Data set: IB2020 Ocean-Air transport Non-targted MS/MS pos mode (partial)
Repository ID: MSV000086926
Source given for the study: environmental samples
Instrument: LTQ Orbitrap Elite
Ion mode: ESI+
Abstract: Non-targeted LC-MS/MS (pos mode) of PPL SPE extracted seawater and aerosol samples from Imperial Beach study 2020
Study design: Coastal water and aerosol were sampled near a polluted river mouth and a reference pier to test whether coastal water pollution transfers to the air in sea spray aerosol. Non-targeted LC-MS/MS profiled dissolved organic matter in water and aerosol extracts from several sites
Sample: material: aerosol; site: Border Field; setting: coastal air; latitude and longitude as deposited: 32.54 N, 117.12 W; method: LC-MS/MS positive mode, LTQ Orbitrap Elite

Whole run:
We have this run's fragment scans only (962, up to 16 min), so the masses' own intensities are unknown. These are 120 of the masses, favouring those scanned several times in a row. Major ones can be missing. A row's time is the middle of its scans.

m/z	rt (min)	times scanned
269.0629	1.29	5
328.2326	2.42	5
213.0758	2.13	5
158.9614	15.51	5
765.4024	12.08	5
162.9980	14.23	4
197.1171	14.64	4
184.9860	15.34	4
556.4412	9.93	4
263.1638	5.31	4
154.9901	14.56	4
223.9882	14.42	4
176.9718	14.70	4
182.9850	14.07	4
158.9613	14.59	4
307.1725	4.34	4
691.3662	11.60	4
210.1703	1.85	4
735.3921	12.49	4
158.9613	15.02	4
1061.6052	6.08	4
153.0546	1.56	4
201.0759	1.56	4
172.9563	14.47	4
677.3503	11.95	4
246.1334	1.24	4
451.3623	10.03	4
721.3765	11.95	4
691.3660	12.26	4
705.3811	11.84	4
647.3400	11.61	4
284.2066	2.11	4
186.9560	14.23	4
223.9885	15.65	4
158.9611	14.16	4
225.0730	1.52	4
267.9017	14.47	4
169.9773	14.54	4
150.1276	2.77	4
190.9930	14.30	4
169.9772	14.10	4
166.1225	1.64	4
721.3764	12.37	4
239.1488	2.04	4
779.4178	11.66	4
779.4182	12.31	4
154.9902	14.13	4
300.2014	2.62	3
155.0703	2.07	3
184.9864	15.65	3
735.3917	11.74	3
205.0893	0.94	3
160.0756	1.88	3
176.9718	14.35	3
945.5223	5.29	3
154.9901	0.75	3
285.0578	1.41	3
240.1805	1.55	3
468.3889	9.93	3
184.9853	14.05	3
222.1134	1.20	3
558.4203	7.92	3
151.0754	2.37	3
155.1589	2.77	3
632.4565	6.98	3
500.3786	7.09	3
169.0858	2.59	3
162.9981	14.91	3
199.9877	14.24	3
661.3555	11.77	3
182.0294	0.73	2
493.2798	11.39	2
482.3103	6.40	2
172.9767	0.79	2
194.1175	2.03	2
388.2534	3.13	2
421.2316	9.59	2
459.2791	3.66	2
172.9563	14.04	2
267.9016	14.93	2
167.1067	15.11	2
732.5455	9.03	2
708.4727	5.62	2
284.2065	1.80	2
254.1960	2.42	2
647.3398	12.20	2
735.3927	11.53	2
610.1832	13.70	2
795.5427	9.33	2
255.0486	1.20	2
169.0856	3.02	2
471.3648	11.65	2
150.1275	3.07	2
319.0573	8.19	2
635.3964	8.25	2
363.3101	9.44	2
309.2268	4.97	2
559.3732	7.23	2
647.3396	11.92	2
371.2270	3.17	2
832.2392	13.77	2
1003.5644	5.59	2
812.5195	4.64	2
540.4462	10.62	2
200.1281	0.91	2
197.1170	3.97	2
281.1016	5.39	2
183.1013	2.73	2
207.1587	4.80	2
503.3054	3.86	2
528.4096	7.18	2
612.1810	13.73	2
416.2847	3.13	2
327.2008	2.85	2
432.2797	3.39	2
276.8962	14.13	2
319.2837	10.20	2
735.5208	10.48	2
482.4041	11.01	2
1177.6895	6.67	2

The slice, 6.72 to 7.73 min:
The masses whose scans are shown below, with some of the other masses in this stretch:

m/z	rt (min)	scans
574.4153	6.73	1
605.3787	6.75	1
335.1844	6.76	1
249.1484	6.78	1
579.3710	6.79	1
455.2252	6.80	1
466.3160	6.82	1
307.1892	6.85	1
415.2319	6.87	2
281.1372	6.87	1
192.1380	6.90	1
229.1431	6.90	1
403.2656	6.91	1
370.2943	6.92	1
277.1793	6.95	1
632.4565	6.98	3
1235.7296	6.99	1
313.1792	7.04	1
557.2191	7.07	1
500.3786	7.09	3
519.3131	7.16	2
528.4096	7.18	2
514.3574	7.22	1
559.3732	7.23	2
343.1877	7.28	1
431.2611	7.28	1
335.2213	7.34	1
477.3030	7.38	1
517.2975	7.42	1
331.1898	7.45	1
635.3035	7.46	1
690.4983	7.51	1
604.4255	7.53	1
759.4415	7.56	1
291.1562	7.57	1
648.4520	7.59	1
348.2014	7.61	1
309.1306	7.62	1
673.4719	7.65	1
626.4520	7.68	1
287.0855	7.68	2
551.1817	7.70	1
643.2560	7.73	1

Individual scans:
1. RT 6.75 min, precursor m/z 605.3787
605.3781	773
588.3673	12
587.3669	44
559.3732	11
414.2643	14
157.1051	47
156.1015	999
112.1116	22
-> Tentative composition C33H53N2O8+. Estimated probability 0.56.
Assigned peaks:
- 605.3781 = precursor
- 587.3669 = C33H51N2O7+
- 156.1015 = C8H14NO2+

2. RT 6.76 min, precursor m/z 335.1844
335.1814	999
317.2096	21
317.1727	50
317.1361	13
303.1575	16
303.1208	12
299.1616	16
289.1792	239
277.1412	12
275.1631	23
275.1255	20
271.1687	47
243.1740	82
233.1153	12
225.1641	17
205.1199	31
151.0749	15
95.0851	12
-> Precursor loses H2O to 317.1727, CH2O2 to 289.1792, CH2O2 + H2O to 271.1687. Candidate ion formulas, none certain: C19H27O5+, score 0.93. The first would be C19H26O5 as [M+H]+. Assuming C19H27O5+: peaks explained: 303.1575 C18H23O4+, 289.1792 C18H25O3+, 275.1631 C17H23O3+, 271.1687 C18H23O2+, 243.1740 C17H23O+, 225.1641 C17H21+, 151.0749 C9H11O2+, 95.0851 C7H11+. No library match.

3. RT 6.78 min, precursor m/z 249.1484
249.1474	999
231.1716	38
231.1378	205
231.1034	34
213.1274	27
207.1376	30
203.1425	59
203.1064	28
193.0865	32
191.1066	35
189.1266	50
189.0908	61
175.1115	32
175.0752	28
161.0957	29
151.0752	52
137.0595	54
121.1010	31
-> Composition C15H21O3+; not identified further. Estimated probability 1.00.
Assigned peaks:
- 249.1474 = precursor
- 231.1378 = C15H19O2+
- 213.1274 = C15H17O+
- 207.1376 = C13H19O2+
- 203.1425 = C14H19O+
- 203.1064 = C13H15O2+
- 193.0865 = C11H13O3+
- 191.1066 = C12H15O2+
- 189.1266 = C13H17O+
- 189.0908 = C12H13O2+
- 175.1115 = C12H15O+
- 175.0752 = C11H11O2+
- 161.0957 = C11H13O+
- 151.0752 = C9H11O2+
- 137.0595 = C8H9O2+
- 121.1010 = C9H13+

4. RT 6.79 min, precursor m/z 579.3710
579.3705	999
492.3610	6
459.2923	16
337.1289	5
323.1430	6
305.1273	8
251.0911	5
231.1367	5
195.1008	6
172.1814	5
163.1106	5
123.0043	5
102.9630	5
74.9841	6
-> Likely formula C27H56O11 ([M+Na]+, ion C27H56NaO11+). Estimated probability 0.86. Likely class: Organooxygen compounds. This ion alone may not settle the call.
Assigned peaks:
- 579.3705 = precursor
- 459.2923 = C22H44NaO8+
- 251.0911 = C13H15O5+
- 231.1367 = C15H19O2+
- 195.1008 = C11H15O3+
- 163.1106 = C11H15O+

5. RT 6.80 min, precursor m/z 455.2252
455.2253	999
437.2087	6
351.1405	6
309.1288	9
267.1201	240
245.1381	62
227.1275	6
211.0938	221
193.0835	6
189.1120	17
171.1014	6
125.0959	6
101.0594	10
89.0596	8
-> Tentative composition C21H36NaO9+.
Assigned peaks:
- 455.2253 = precursor
- 267.1201 = C12H20NaO5+
- 245.1381 = C12H21O5+
- 211.0938 = C9H16NaO4+
- 189.1120 = C9H17O4+
- 101.0594 = C5H9O2+

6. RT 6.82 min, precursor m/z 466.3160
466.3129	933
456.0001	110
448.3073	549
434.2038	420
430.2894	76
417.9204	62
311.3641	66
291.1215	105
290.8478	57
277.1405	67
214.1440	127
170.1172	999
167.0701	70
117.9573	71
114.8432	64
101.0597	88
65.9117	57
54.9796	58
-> Tentative composition C26H44NO6+.

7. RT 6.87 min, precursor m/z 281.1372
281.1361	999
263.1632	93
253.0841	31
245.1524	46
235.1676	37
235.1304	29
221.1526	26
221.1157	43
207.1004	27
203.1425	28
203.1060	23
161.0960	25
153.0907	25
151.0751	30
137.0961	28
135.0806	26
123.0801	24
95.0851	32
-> Tentative composition C15H21O5+. Possibly formed in the source. Estimated probability 0.71.
Assigned peaks:
- 281.1361 = precursor
- 207.1004 = C12H15O3+
- 203.1425 = C14H19O+
- 203.1060 = C13H15O2+
- 161.0960 = C11H13O+
- 153.0907 = C9H13O2+
- 151.0751 = C9H11O2+
- 137.0961 = C9H13O+
- 135.0806 = C9H11O+
- 123.0801 = C8H11O+
- 95.0851 = C7H11+

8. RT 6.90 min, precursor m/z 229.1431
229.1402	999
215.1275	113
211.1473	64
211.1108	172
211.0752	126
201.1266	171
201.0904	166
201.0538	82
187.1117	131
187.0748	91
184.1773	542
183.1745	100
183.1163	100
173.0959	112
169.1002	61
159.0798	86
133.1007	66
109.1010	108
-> Composition C12H21O4+; not identified further. A better scan would help confirm this.

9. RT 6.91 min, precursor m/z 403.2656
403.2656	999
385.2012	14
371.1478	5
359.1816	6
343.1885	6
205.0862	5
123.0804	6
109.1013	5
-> Tentative composition C19H40NaO7+. This ion alone may not settle the call.

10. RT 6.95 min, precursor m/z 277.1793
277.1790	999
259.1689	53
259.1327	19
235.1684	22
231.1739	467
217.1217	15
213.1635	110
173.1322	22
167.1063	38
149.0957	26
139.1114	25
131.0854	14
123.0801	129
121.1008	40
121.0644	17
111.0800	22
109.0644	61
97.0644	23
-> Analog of Steviol (C=C1CC23CCC4C(C)(C(=O)O)CCCC4(C)C2CCC1(O)C3); mass difference -42.0470, -C3H6. So [M+H]+ of C17H24O3. The link is tentative.
Assigned peaks:
- 277.1790 = precursor
- 259.1689 = C17H23O2+
- 231.1739 = C16H23O+
- 213.1635 = C16H21+
- 173.1322 = C13H17+
- 149.0957 = C10H13O+
- 139.1114 = C9H15O+
- 131.0854 = C10H11+
- 123.0801 = C8H11O+
- 121.1008 = C9H13+
- 121.0644 = C8H9O+
- 111.0800 = C7H11O+
- 97.0644 = C6H9O+

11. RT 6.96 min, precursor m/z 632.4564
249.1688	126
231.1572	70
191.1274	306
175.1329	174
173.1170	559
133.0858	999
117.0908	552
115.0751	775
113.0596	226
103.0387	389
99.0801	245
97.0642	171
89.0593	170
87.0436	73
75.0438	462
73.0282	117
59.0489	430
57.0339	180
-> Likely formula C30H62O12 ([M+NH4]+, ion C30H66NO12+). Estimated probability 0.93.
Assigned peaks:
- 249.1688 = C12H25O5+
- 191.1274 = C9H19O4+
- 175.1329 = C9H19O3+
- 173.1170 = C9H17O3+
- 133.0858 = C6H13O3+
- 117.0908 = C6H13O2+
- 115.0751 = C6H11O2+
- 113.0596 = C6H9O2+
- 103.0387 = C4H7O3+
- 99.0801 = C6H11O+
- 97.0642 = C6H9O+
- 89.0593 = C4H9O2+
- 87.0436 = C4H7O2+
- 75.0438 = C3H7O2+
- 73.0282 = C3H5O2+
- 59.0489 = C3H7O+
- 57.0339 = C3H5O+

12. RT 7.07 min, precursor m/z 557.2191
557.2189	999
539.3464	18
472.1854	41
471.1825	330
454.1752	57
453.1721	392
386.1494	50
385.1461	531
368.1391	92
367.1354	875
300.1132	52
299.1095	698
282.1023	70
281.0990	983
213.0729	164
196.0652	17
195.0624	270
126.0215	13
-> [M+Na]+ of C24H38O13, probably CC(O)CC(=O)OC(C)CC(=O)OC(C)CC(=O)OC(C)CC(=O)OC(C)CC(=O)OC(C)CC(=O)O. Estimated probability 0.79. Likely class: Carboxylic acids and derivatives.
Candidates for C24H38O13 [M+Na]+, with the chance of each:
- CC(O)CC(=O)OC(C)CC(=O)OC(C)CC(=O)OC(C)CC(=O)OC(C)CC(=O)OC(C)CC(=O)O: 79%
- something else: 21%
Assigned peaks:
- 557.2189 = precursor
- 471.1825 = C20H32NaO11+
- 453.1721 = C20H30NaO10+
- 385.1461 = C16H26NaO9+
- 367.1354 = C16H24NaO8+
- 299.1095 = C12H20NaO7+
- 281.0990 = C12H18NaO6+
- 213.0729 = C8H14NaO5+
- 195.0624 = C8H12NaO4+

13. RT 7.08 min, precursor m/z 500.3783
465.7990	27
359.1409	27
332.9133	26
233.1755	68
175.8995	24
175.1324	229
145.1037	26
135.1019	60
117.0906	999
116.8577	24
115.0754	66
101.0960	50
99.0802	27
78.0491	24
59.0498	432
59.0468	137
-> Tentatively PPG (8), CC(O)COC(C)COC(C)COC(C)COC(C)COC(C)COC(C)COC(C)CO or a related isomer (C24H50O9, [M+NH4]+). Estimated probability 0.54. Likely class: Organooxygen compounds. A better scan would help confirm this.
Candidates for C24H50O9 [M+NH4]+, with the chance of each:
- PPG (8), CC(O)COC(C)COC(C)COC(C)COC(C)COC(C)COC(C)COC(C)CO: 17%
- CC(O)COC(C)COC(C)COC(C)COCC(C)OCC(C)OCC(C)OCC(C)O: 3%
- something else: 80%
Assigned peaks:
- 175.1324 = C9H19O3+
- 135.1019 = C6H15O3+
- 117.0906 = C6H13O2+
- 115.0754 = C6H11O2+
- 101.0960 = C6H13O+
- 59.0498 = C3H7O+

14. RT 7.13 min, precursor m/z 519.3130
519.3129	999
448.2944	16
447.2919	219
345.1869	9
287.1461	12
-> Likely formula C24H48O10 ([M+Na]+, ion C24H48NaO10+). Estimated probability 0.97. Likely class: Carboxylic acids and derivatives.
Candidates for C24H48O10 [M+Na]+, with the chance of each:
- CCCCCCCOCCOCCOCCOCCOCCOCCOCCOCCC(=O)O: 39%
- CC(O)COC(C)COC(C)COC(C)COC(C)COC(C)COC(C)COCCC(=O)O: 6%
- something else: 55%
Assigned peaks:
- 519.3129 = precursor
- 447.2919 = C21H44NaO8+
- 287.1461 = C12H24NaO6+

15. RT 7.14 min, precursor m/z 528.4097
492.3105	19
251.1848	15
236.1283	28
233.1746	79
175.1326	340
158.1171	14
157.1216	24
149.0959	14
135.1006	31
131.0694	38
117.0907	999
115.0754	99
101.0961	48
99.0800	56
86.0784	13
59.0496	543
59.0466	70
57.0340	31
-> Likely formula C26H54O9 ([M+NH4]+, ion C26H58NO9+). Estimated probability 0.95. Likely class: Organooxygen compounds.
Candidates for C26H54O9 [M+NH4]+, with the chance of each:
- CCOC(C)COC(C)COC(C)COC(C)COC(C)COC(C)COC(C)COC(C)CO: 39%
- CCOCC(C)OCC(C)OCC(C)OCC(C)OCC(C)OCC(C)OCC(C)OCC(C)O: 30%
- something else: 31%
Assigned peaks:
- 233.1746 = C12H25O4+
- 175.1326 = C9H19O3+
- 117.0907 = C6H13O2+
- 115.0754 = C6H11O2+
- 101.0961 = C6H13O+
- 99.0800 = C6H11O+
- 59.0496 = C3H7O+

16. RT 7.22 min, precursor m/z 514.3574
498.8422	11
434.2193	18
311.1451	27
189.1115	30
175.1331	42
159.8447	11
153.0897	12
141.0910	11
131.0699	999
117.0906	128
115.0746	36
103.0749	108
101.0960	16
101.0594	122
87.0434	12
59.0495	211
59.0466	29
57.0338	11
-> Appears at about the same time as scan 14, and the two masses fit one molecule, C24H48O10, as [M+Na]+ there and [M+NH4]+ here. The ion is then C24H52NO10+.
Candidates for C24H48O10 [M+NH4]+, with the chance of each:
- CC(O)COC(C)COC(C)COC(C)COC(C)COC(C)COC(C)COC(C)C(=O)O (in silico): 13%
- CC(O)COC(C)COC(C)COC(C)COC(C)COC(C)COC(C)COCCC(=O)O: 10%
- CC(O)COC(C)COC(C)COC(C)C(=O)OC(C)COC(C)COC(C)COC(C)CO: 4%
- something else: 73%
Assigned peaks:
- 175.1331 = C9H19O3+
- 131.0699 = C6H11O3+
- 117.0906 = C6H13O2+
- 103.0749 = C5H11O2+
- 101.0594 = C5H9O2+
- 59.0495 = C3H7O+

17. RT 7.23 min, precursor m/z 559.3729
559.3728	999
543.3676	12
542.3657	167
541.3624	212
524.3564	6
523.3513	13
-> Tentative composition C32H51N2O6+. Estimated probability 0.57.
Candidates for C32H50N2O6 [M+H]+, with the chance of each:
- CC1CC(C)CC(C)C(O)C(C#N)=CC=CCC(C2CCCC2C(=O)N2CCOCC2)OC(=O)CC(O)C(C)C1: 12%
- CC1(C)CC(C(CC(=O)O)NC(=O)CON=C2C=C3CCC4C(CCC5(C)C4CCC5(C)O)C3(C)CC2)CCO1: 4%
- something else: 84%
Assigned peaks:
- 559.3728 = precursor
- 541.3624 = C32H49N2O5+
- 523.3513 = C32H47N2O4+

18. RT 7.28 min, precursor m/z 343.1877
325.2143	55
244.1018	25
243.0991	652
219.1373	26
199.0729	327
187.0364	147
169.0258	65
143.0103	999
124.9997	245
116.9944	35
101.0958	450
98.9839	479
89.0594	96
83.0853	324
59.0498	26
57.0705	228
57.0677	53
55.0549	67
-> [M+H]+ of C14H31O7P; best candidate, uncertain: bis(2-butoxyethyl) 2-hydroxyethyl phosphate, CCCCOCCOP(=O)(OCCO)OCCOCCCC. Estimated probability 0.62. Likely class: Organic phosphoric acids and derivatives.
Candidates for C14H31O7P [M+H]+, with the chance of each:
- bis(2-butoxyethyl) 2-hydroxyethyl phosphate, CCCCOCCOP(=O)(OCCO)OCCOCCCC: 62%
- CCCCOCCOCCOP(=O)(O)OCCOCCCC (in silico): 5%
- something else: 33%
Assigned peaks:
- 243.0991 = C8H20O6P+
- 199.0729 = C6H16O5P+
- 187.0364 = C4H12O6P+
- 169.0258 = C4H10O5P+
- 143.0103 = C2H8O5P+
- 124.9997 = C2H6O4P+
- 101.0958 = C6H13O+
- 98.9839 = H4O4P+
- 89.0594 = C4H9O2+
- 83.0853 = C6H11+
- 57.0705 = C4H9+
- 55.0549 = C4H7+

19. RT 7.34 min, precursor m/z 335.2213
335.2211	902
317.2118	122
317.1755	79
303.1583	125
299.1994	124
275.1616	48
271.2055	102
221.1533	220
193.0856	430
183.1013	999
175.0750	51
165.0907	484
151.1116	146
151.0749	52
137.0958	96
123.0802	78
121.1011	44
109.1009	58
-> Composition C20H31O4+; not identified further. Estimated probability 0.99.
Assigned peaks:
- 335.2211 = precursor
- 299.1994 = C20H27O2+
- 271.2055 = C19H27O+
- 221.1533 = C14H21O2+
- 193.0856 = C11H13O3+
- 183.1013 = C10H15O3+
- 175.0750 = C11H11O2+
- 165.0907 = C10H13O2+
- 151.1116 = C10H15O+
- 151.0749 = C9H11O2+
- 137.0958 = C9H13O+
- 123.0802 = C8H11O+
- 121.1011 = C9H13+
- 109.1009 = C8H13+

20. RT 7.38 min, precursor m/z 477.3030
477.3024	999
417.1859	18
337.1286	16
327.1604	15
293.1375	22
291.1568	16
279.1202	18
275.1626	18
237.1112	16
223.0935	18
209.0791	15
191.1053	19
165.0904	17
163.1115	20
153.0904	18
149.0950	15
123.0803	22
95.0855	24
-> Likely formula C22H46O9 ([M+Na]+, ion C22H46NaO9+). Estimated probability 0.90. Likely class: Organooxygen compounds. This ion alone may not settle the call.
Assigned peaks:
- 477.3024 = precursor
- 237.1112 = C13H17O4+
- 191.1053 = C12H15O2+
- 165.0904 = C10H13O2+
- 163.1115 = C11H15O+
- 153.0904 = C9H13O2+
- 149.0950 = C10H13O+
- 123.0803 = C8H11O+
- 95.0855 = C7H11+

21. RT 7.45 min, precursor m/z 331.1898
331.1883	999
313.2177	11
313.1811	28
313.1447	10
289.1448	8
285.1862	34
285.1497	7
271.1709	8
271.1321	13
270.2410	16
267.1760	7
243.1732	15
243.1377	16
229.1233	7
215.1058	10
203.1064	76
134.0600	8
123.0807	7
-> Likely formula C20H26O4 ([M+H]+, ion C20H27O4+). Estimated probability 0.81. Likely class: Prenol lipids.
Assigned peaks:
- 331.1883 = precursor
- 271.1321 = C17H19O3+
- 243.1732 = C17H23O+
- 243.1377 = C16H19O2+
- 215.1058 = C14H15O2+
- 203.1064 = C13H15O2+
- 123.0807 = C8H11O+

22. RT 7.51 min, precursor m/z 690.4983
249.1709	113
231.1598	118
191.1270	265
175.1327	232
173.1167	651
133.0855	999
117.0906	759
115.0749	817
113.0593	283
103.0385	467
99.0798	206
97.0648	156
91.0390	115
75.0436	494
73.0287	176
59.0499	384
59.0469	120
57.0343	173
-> Likely formula C33H68O13 ([M+NH4]+, ion C33H72NO13+). Estimated probability 0.92.
Assigned peaks:
- 249.1709 = C15H23NO2+•
- 191.1270 = C9H19O4+
- 175.1327 = C9H19O3+
- 173.1167 = C9H17O3+
- 133.0855 = C6H13O3+
- 117.0906 = C6H13O2+
- 115.0749 = C6H11O2+
- 113.0593 = C6H9O2+
- 103.0385 = C4H7O3+
- 99.0798 = C6H11O+
- 97.0648 = C6H9O+
- 91.0390 = C3H7O3+
- 75.0436 = C3H7O2+
- 73.0287 = C3H5O2+
- 59.0499 = C3H7O+
- 57.0343 = C3H5O+

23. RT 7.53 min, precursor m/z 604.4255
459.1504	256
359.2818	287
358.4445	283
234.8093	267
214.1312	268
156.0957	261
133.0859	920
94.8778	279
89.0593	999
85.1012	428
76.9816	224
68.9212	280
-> Tentative composition C28H62NO12+.

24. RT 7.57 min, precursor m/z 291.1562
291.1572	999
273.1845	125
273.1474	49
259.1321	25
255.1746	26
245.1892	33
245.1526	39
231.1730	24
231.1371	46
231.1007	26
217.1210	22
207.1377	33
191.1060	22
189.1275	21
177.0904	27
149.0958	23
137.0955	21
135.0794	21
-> Tentative composition C15H24NaO4+. This ion alone may not settle the call. Estimated probability 0.58.
Assigned peaks:
- 291.1572 = precursor
- 231.1371 = C15H19O2+
- 217.1210 = C14H17O2+
- 207.1377 = C13H19O2+
- 191.1060 = C12H15O2+
- 189.1275 = C13H17O+
- 177.0904 = C11H13O2+
- 149.0958 = C10H13O+
- 137.0955 = C9H13O+
- 135.0794 = C9H11O+

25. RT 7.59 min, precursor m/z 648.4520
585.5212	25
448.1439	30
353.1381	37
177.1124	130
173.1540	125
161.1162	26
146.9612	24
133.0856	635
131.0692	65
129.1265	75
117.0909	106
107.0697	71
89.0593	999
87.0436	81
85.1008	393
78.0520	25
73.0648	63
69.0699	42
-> [M+NH4]+ of C30H62O13; best candidate, uncertain: CCCCCCOCCOCCOCCOCCOCCOCCOCCOCCOCCOCCOCCOCCO. Estimated probability 0.52. Likely class: Organooxygen compounds.
Candidates for C30H62O13 [M+NH4]+, with the chance of each:
- CCCCCCOCCOCCOCCOCCOCCOCCOCCOCCOCCOCCOCCOCCO: 52%
- CCC(C)CCOCCOCCOCCOCCOCCOCCOCCOCCOCCOCCOCCOCCO (in silico): 3%
- something else: 45%
Assigned peaks:
- 177.1124 = C8H17O4+
- 173.1540 = C10H21O2+
- 133.0856 = C6H13O3+
- 131.0692 = C6H11O3+
- 129.1265 = C8H17O+
- 117.0909 = C6H13O2+
- 107.0697 = C4H11O3+
- 89.0593 = C4H9O2+
- 87.0436 = C4H7O2+
- 85.1008 = C6H13+
- 73.0648 = C4H9O+
- 69.0699 = C5H9+

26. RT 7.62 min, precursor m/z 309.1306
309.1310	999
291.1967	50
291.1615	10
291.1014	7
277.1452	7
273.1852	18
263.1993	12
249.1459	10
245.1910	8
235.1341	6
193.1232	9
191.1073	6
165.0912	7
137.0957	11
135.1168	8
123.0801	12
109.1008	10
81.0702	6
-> Tentative composition C14H22NaO6+. This ion alone may not settle the call.

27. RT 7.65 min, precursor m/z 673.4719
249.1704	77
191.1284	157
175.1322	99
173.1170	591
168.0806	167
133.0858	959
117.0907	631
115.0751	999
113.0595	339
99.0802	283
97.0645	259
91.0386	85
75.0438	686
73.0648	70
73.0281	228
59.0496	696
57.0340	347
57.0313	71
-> Likely formula C33H68O13 ([M+H]+, ion C33H69O13+). Estimated probability 0.70.
Candidates for C33H68O13 [M+H]+, with the chance of each:
- CC(COCC(C)OC(C)COCC(C)OC(C)CO)OCC(O)COCC(C)OCC(C)OC(C)COCC(C)OC(C)CO: 18%
- CC(O)COC(C)COC(C)COC(C)COC(C)COC(C)COC(C)COC(C)COC(C)COC(C)COCC(O)CO (in silico): 4%
- CC(CO)OCC(C)OCC(C)OCC(C)OCC(C)OCC(C)OCC(C)OCC(C)OCC(C)OCC(C)OCC(O)CO (in silico): 4%
- something else: 74%
Assigned peaks:
- 191.1284 = C9H19O4+
- 175.1322 = C9H19O3+
- 173.1170 = C9H17O3+
- 133.0858 = C6H13O3+
- 117.0907 = C6H13O2+
- 115.0751 = C6H11O2+
- 113.0595 = C6H9O2+
- 99.0802 = C6H11O+
- 97.0645 = C6H9O+
- 91.0386 = C3H7O3+
- 75.0438 = C3H7O2+
- 73.0648 = C4H9O+
- 73.0281 = C3H5O2+
- 59.0496 = C3H7O+
- 57.0340 = C3H5O+

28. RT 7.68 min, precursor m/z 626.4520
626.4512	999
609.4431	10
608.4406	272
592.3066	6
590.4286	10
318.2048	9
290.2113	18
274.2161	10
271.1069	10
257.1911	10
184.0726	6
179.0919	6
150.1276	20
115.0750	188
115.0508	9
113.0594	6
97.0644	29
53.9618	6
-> Tentative composition C37H60N3O5+. Estimated probability 0.87.
Candidates for C37H59N3O5 [M+H]+, with the chance of each:
- CCCCCC1C=CC(CCCCCC(C(=O)O)C(O)CCC2(O)CC(CC3=CCNC(N)=C3)CC2Cc2ccc[nH]2)C(O)C1: 25%
- CCCCCC1C=CC(CCCCCC(C(=O)O)C(O)C2C=CC3C(Cc4ccnc(N)c4)C(CNCC)CC3(O)C2)C(O)C1: 11%
- something else: 64%
Assigned peaks:
- 626.4512 = precursor
- 608.4406 = C37H58N3O4+
- 290.2113 = C18H28NO2+
- 150.1276 = C10H16N+
- 115.0750 = C6H11O2+
- 97.0644 = C6H9O+

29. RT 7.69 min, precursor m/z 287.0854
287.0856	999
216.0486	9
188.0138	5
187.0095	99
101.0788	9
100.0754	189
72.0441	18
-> By mass alone: 100.0754 C5H10NO+, 72.0441 C3H6NO+. Formula: undetermined. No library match.

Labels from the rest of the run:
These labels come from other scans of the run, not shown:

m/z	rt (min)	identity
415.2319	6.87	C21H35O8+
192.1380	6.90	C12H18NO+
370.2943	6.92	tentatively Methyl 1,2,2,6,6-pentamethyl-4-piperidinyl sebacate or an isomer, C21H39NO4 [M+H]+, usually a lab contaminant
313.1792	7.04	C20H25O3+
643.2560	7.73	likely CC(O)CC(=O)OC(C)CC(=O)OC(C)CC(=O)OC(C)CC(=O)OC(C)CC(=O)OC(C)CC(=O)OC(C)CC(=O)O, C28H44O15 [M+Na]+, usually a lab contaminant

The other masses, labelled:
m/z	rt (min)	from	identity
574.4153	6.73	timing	probably [M+NH4]+ of the molecule that gives 579.3710 (C27H56O11)
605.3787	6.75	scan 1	tentatively C33H53N2O8+
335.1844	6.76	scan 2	unassigned
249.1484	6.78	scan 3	C15H21O3+
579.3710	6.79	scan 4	probably C27H56O11 [M+Na]+
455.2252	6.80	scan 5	tentatively C21H36NaO9+
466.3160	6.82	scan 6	tentatively C26H44NO6+
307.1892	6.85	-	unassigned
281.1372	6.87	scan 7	tentatively C15H21O5+
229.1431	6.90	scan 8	probably C12H21O4+
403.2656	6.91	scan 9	tentatively C19H40NaO7+
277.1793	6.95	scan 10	probably C17H24O3 [M+H]+
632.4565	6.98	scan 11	probably C30H62O12 [M+NH4]+
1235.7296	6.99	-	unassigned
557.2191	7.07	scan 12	likely CC(O)CC(=O)OC(C)CC(=O)OC(C)CC(=O)OC(C)CC(=O)OC(C)CC(=O)OC(C)CC(=O)O, C24H38O13 [M+Na]+, usually a lab contaminant
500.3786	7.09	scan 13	tentatively PPG (8) or an isomer, C24H50O9 [M+NH4]+, usually a lab contaminant
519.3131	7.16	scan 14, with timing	probably [M+Na]+ of the molecule that gives 514.3574 (C24H48O10)
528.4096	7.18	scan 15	probably C26H54O9 [M+NH4]+
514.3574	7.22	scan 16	probably C24H48O10 [M+NH4]+
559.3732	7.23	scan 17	tentatively C32H51N2O6+
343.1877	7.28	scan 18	tentatively bis(2-butoxyethyl) 2-hydroxyethyl phosphate, C14H31O7P [M+H]+, usually a lab contaminant
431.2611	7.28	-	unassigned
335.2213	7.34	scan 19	C20H31O4+
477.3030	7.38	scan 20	probably C22H46O9 [M+Na]+
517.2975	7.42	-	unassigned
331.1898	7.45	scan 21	probably C20H26O4 [M+H]+
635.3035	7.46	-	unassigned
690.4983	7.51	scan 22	probably C33H68O13 [M+NH4]+
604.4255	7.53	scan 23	tentatively C28H62NO12+
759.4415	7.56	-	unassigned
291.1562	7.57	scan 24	tentatively C15H24NaO4+
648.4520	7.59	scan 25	tentatively CCCCCCOCCOCCOCCOCCOCCOCCOCCOCCOCCOCCOCCOCCO, C30H62O13 [M+NH4]+, usually a lab contaminant
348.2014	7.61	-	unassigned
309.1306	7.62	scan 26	tentatively C14H22NaO6+
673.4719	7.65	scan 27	probably C33H68O13 [M+H]+
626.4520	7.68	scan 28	tentatively C37H60N3O5+
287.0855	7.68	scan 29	unassigned
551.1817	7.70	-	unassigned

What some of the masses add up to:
- At 6.79 min, 2 masses probably come from one molecule, C27H56O11: 579.3710 [M+Na]+ and 574.4153 [M+NH4]+.
- At 7.22 min, 2 masses probably come from one molecule, C24H48O10: 514.3574 [M+NH4]+ and 519.3131 [M+Na]+.